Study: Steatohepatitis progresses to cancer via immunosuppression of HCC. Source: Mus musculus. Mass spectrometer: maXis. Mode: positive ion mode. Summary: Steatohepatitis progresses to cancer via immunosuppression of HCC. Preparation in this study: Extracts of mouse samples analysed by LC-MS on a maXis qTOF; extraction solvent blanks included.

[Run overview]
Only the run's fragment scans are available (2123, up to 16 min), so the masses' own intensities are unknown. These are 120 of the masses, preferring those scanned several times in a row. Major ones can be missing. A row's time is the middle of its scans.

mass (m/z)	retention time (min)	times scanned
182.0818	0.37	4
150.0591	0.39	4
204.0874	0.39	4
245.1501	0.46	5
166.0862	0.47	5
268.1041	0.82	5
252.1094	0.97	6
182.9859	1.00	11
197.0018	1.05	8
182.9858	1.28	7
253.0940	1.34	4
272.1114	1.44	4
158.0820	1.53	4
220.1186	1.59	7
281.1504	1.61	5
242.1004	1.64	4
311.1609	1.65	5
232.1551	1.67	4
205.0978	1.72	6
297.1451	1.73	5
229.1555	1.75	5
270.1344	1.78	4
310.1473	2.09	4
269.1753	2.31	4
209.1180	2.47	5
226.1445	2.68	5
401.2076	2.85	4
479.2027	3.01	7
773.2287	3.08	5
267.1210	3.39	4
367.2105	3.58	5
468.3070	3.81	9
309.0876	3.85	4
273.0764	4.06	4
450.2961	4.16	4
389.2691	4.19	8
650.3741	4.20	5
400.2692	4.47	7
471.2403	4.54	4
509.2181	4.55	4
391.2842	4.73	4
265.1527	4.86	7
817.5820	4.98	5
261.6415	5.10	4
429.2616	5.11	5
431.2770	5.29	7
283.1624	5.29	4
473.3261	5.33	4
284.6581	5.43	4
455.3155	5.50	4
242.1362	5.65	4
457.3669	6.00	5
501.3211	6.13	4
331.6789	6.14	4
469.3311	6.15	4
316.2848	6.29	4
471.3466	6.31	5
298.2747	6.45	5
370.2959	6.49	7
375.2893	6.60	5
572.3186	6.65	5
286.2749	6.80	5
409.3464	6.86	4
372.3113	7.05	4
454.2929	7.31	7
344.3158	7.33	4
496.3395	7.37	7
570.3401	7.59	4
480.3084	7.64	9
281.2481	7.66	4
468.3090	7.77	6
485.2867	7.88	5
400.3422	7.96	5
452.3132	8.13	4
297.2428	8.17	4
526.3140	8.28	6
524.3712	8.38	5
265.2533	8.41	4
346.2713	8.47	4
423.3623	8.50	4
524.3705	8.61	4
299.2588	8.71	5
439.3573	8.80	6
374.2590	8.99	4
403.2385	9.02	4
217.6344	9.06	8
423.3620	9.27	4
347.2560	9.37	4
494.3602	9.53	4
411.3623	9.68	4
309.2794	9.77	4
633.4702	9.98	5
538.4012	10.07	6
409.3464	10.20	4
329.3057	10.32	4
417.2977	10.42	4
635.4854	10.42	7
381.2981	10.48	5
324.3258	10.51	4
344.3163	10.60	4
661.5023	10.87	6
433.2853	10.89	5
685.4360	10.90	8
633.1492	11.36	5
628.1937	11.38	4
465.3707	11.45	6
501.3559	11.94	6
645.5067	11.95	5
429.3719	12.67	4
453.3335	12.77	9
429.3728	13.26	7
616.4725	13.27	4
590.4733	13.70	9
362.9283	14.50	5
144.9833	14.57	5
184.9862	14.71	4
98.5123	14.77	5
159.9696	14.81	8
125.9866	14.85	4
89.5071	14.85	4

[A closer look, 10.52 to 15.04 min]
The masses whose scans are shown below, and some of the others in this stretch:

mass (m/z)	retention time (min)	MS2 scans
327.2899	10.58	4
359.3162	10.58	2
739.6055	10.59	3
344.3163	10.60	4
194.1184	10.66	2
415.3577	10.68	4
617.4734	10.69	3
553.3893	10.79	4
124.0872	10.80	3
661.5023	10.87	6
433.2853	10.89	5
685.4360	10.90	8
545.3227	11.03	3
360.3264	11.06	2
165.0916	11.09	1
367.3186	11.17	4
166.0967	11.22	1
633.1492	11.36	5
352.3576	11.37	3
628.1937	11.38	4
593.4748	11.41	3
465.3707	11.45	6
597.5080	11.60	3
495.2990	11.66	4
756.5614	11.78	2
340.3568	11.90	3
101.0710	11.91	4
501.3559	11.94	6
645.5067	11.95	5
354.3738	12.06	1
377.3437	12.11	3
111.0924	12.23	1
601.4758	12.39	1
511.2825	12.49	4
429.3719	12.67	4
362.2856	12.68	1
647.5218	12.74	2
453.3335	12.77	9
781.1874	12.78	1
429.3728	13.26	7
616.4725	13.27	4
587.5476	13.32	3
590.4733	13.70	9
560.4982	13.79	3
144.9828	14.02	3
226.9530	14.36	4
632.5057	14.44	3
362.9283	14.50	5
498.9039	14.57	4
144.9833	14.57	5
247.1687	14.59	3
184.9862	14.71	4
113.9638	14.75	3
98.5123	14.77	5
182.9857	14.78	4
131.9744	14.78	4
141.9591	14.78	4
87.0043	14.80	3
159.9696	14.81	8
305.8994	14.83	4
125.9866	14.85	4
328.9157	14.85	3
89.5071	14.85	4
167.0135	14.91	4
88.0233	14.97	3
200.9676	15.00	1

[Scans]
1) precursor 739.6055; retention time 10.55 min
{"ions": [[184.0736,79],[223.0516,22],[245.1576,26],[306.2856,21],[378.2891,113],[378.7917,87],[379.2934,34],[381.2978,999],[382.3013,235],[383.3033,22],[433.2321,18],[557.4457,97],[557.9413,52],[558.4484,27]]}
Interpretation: Composition C42H84NaO8+; not identified further. Confidence 0.97.
Peaks: 557.4457 = C32H61O7+

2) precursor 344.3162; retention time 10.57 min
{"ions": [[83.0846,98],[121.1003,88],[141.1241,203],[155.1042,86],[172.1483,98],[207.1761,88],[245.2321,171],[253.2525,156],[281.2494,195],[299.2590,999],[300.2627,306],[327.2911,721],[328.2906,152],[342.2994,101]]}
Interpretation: Composition C20H42NO3+; not identified further. This scan alone may not settle the call. Confidence 0.96.
Peaks: 327.2911 = C20H39O3+ loss of NH3; 299.2590 = C18H35O3+ loss of C2H7N; 281.2494 = C18H33O2+; 253.2525 = C17H33O+ loss of C3H9NO2; 121.1003 = C9H13+; 83.0846 = C6H11+

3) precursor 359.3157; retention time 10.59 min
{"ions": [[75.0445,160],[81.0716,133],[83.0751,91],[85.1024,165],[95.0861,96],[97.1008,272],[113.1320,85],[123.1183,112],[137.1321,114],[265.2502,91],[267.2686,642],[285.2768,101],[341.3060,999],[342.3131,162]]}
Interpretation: [M+H]+ of MG 18:0, C21H42O4. Confidence 0.93.
Peaks: 341.3060 = C21H41O3+ loss of H2O; 267.2686 = C18H35O+ loss of C3H8O3; 137.1321 = C10H17+; 113.1320 = C8H17+; 97.1008 = C7H13+; 95.0861 = C7H11+; 85.1024 = C6H13+; 75.0445 = C3H7O2+

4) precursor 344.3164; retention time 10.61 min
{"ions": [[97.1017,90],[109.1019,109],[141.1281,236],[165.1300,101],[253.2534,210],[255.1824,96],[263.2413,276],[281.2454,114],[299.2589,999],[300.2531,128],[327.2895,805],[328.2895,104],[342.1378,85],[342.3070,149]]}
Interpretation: Composition C20H42NO3+; not identified further. This scan alone may not settle the call. Confidence 0.97.
Peaks: 327.2895 = C20H39O3+ loss of NH3; 300.2531 = C17H34NO3+ loss of C3H8; 299.2589 = C18H35O3+ loss of C2H7N; 253.2534 = C17H33O+ loss of C3H9NO2; 141.1281 = C9H17O+; 109.1019 = C8H13+; 97.1017 = C7H13+
Possible structures for C20H38O3 [M+NH4]+ (probability): ethyl 3-oxooctadecanoate, CCCCCCCCCCCCCCCC(=O)CC(=O)OCC 0.09; ethyl 10-oxooctadecanoate, CCCCCCCCC(=O)CCCCCCCCC(=O)OCC 0.04; not listed 0.87

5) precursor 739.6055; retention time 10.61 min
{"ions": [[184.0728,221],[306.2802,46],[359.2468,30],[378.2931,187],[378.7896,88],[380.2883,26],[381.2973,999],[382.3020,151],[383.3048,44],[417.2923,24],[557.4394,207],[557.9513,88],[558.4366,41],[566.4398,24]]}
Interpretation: Elutes with scan 3, and together they fit one molecule, C21H42O4, as [M+H]+ there and [2M+Na]+ here. The ion is then C42H84NaO8+.
Peaks: 381.2973 = C21H42NaO4+

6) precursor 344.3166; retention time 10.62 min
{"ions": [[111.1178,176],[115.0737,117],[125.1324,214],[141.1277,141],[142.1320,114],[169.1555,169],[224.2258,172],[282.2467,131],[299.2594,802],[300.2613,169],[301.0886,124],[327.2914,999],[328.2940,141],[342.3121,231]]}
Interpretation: Composition C20H42NO3+; not identified further. Confidence 0.99.
Peaks: 327.2914 = C20H39O3+ loss of NH3; 299.2594 = C18H35O3+ loss of C2H7N; 141.1277 = C9H17O+; 125.1324 = C9H17+; 111.1178 = C8H15+

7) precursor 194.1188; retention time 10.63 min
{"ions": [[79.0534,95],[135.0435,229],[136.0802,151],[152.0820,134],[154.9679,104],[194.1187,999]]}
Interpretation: Ion formula probably C11H16NO2+.

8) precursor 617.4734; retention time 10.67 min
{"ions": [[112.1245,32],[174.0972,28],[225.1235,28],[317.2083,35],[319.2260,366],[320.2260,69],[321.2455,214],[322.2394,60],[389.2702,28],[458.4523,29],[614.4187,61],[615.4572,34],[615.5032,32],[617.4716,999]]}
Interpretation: Ion formula probably C36H66NaO6+. This scan alone may not settle the call.

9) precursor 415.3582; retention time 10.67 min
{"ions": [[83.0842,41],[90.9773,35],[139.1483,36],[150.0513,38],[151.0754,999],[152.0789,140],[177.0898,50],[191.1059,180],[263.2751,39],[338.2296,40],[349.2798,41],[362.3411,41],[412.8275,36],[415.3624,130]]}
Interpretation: Ion formula probably C28H47O2+. Confidence 0.84. Class: Prenol lipids.
Peaks: 415.3624 = C28H47O2+ precursor; 191.1059 = C12H15O2+; 151.0754 = C9H11O2+
Possible structures for C28H46O2 [M+H]+ (probability): CC(C)=CCCC(C)CCCC(C)CCCC1(C)CCc2cc(O)c(C)c(C)c2O1 0.14; CC(=CCCC(C)CCCC1(C)CCc2cc(O)c(C)c(C)c2O1)CCCC(C)C 0.11; CC(=CCCC(C)CCCC1(C)CCc2c(C)c(O)cc(C)c2O1)CCCC(C)C 0.10; CC(=CCCC1(C)CCc2cc(O)c(C)c(C)c2O1)CCCC(C)CCCC(C)C 0.09; CC(C)=CCCC(C)CCCC(C)CCCC1(C)CCc2c(C)c(O)cc(C)c2O1 0.08; not listed 0.48

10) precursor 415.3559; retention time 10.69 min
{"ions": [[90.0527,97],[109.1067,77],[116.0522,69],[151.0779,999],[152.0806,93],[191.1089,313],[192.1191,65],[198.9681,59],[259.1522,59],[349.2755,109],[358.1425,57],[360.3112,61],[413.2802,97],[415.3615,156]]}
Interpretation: Ion formula probably C28H47O2+. This scan alone may not settle the call. Some main peaks are unassigned, so the spectrum may be mixed.

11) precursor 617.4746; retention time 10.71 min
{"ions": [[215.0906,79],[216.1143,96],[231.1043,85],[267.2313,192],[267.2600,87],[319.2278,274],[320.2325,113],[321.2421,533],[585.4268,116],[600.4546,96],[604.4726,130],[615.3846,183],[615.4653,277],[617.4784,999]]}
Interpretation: Ion formula probably C36H66NaO6+. This scan alone may not settle the call.

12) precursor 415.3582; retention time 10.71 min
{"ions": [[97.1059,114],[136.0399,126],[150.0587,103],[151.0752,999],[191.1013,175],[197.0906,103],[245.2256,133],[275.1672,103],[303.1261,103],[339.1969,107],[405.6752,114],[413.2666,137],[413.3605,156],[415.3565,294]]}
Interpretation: Ion formula probably C28H47O2+.

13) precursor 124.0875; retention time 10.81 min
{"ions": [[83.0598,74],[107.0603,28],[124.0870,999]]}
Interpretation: Composition C6H10N3+; not identified further. Confidence 1.00.
Peaks: 124.0870 = C6H10N3+ precursor; 107.0603 = C6H7N2+ loss of NH3; 83.0598 = C4H7N2+ loss of C2H3N

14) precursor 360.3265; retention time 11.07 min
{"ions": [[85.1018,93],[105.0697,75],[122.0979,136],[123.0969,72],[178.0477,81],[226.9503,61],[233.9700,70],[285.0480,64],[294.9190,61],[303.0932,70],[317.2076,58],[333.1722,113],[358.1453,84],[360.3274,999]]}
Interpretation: Ion formula probably C24H42NO+.

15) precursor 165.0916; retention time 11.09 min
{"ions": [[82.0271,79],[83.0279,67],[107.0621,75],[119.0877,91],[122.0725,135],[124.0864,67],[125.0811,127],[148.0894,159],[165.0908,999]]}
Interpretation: Ion C10H13O2+, likely [M+H]+ of C10H12O2; structure open.

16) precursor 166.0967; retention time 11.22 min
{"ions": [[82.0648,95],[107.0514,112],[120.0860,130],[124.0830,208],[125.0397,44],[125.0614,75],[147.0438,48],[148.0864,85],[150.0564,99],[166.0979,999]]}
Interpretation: Ion formula probably C8H12N3O+. This scan alone may not settle the call.

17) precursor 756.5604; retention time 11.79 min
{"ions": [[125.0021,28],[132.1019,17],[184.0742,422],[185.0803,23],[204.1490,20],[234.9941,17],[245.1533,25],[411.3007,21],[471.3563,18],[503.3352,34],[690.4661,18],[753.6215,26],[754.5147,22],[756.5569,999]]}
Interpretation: Ion C42H79NO8P+, likely [M+H]+ of C42H78NO8P; structure open. Confidence 0.82. Class: Glycerophospholipids. This scan alone may not settle the call.
Peaks: 756.5569 = C42H79NO8P+ precursor; 411.3007 = C24H44O3P+; 245.1533 = C16H21O2+; 184.0742 = C5H15NO4P+

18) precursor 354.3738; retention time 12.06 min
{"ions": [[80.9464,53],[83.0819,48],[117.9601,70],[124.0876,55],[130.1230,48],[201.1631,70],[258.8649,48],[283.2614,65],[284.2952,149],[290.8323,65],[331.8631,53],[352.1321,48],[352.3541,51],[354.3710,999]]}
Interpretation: Composition C23H48NO+; not identified further. This scan alone may not settle the call.

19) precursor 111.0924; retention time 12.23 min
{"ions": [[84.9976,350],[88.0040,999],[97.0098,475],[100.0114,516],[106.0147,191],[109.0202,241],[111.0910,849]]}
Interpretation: Ion formula probably C6H11N2+. This scan alone may not settle the call. Some main peaks are unassigned, so the spectrum may be mixed.

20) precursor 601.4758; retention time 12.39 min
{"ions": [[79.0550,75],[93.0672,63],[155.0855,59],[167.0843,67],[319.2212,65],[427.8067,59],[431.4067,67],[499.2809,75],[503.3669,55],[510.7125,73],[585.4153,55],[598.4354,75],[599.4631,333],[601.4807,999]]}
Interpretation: Ion formula probably C36H66NaO5+. Another ion of the same compound would help confirm this.

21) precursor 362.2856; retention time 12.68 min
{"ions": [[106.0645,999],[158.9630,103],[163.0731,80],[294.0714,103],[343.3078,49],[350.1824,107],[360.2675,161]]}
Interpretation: Tentative formulas, best first: C26H36N+, score 0.67.

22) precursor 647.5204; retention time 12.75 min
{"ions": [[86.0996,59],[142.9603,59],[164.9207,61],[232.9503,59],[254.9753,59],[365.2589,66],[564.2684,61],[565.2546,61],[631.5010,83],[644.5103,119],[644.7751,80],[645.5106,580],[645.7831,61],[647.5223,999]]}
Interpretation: Ion formula probably C40H71O6+. This scan alone may not settle the call.

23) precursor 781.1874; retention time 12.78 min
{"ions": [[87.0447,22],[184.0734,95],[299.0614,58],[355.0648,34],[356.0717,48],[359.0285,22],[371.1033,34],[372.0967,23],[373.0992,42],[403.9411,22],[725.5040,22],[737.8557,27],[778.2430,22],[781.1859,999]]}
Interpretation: Small ions: 87.0447 C4H7O2+.

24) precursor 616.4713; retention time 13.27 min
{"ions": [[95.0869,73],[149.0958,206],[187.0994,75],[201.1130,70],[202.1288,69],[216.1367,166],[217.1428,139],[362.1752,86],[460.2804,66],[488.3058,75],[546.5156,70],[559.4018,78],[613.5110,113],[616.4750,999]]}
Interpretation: No confident match or formula.

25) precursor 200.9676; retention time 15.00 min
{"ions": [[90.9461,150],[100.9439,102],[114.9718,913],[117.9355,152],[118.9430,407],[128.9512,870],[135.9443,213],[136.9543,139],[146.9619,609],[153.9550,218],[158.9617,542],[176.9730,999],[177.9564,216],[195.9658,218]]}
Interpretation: Reads as inorganic or metal-containing ion. Confidence 0.80.

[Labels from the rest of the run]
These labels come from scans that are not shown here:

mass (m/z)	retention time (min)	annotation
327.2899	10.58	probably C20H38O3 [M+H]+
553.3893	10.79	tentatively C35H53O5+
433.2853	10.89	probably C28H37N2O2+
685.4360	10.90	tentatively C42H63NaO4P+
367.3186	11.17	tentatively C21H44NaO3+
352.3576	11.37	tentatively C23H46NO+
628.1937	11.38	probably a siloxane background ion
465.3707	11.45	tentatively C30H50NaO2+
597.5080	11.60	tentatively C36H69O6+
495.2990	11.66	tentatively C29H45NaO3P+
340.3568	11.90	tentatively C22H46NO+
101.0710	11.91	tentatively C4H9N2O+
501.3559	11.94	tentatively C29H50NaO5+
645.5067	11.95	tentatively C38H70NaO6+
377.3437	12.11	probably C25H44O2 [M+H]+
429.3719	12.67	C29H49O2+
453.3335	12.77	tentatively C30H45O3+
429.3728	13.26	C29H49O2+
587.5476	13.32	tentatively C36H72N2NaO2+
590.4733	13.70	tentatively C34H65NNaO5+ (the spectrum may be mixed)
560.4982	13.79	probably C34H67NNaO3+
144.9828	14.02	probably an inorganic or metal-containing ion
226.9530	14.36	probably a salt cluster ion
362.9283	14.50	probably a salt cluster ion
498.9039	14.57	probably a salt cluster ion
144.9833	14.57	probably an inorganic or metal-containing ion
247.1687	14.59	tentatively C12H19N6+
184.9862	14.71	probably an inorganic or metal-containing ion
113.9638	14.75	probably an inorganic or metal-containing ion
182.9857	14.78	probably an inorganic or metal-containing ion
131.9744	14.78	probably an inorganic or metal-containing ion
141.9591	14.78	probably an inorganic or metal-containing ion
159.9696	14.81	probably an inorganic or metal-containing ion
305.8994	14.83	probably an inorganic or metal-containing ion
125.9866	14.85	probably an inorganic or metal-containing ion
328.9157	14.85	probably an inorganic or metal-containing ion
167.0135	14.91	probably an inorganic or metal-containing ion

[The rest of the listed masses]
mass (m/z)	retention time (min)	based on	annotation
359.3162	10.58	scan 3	MG 18:0, C21H42O4 [M+H]+
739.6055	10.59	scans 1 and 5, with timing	probably [2M+Na]+ of the molecule that gives 359.3162 (MG 18:0)
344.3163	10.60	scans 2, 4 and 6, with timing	probably [M+NH4]+ of the molecule that gives 327.2899 (C20H38O3)
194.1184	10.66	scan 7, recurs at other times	tentatively C11H16NO2+ (perhaps background, or a peak's tail)
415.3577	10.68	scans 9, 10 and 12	tentatively C28H47O2+
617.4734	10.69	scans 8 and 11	tentatively C36H66NaO6+
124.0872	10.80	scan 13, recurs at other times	C6H10N3+ (perhaps background, or a peak's tail)
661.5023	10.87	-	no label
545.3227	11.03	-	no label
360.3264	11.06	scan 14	tentatively C24H42NO+
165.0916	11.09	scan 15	probably C10H12O2 [M+H]+
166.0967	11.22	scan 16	tentatively C8H12N3O+
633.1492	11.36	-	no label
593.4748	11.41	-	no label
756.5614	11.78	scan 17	probably C42H78NO8P [M+H]+
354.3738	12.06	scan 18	probably C23H48NO+
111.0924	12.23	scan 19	tentatively C6H11N2+ (the spectrum may be mixed)
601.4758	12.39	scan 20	tentatively C36H66NaO5+
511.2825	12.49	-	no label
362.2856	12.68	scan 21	no label
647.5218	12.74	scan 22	tentatively C40H71O6+
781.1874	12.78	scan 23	no label
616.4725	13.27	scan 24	no label
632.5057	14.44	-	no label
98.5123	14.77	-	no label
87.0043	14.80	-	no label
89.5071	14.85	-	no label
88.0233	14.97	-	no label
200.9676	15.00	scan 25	probably an inorganic or metal-containing ion

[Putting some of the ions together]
- At 10.58 min, 2 masses probably come from one molecule, C20H38O3: 327.2899 [M+H]+ and 344.3163 [M+NH4]+.
- At 10.58 min, 2 masses probably come from one molecule, MG 18:0 (C21H42O4): 359.3162 [M+H]+ and 739.6055 [2M+Na]+.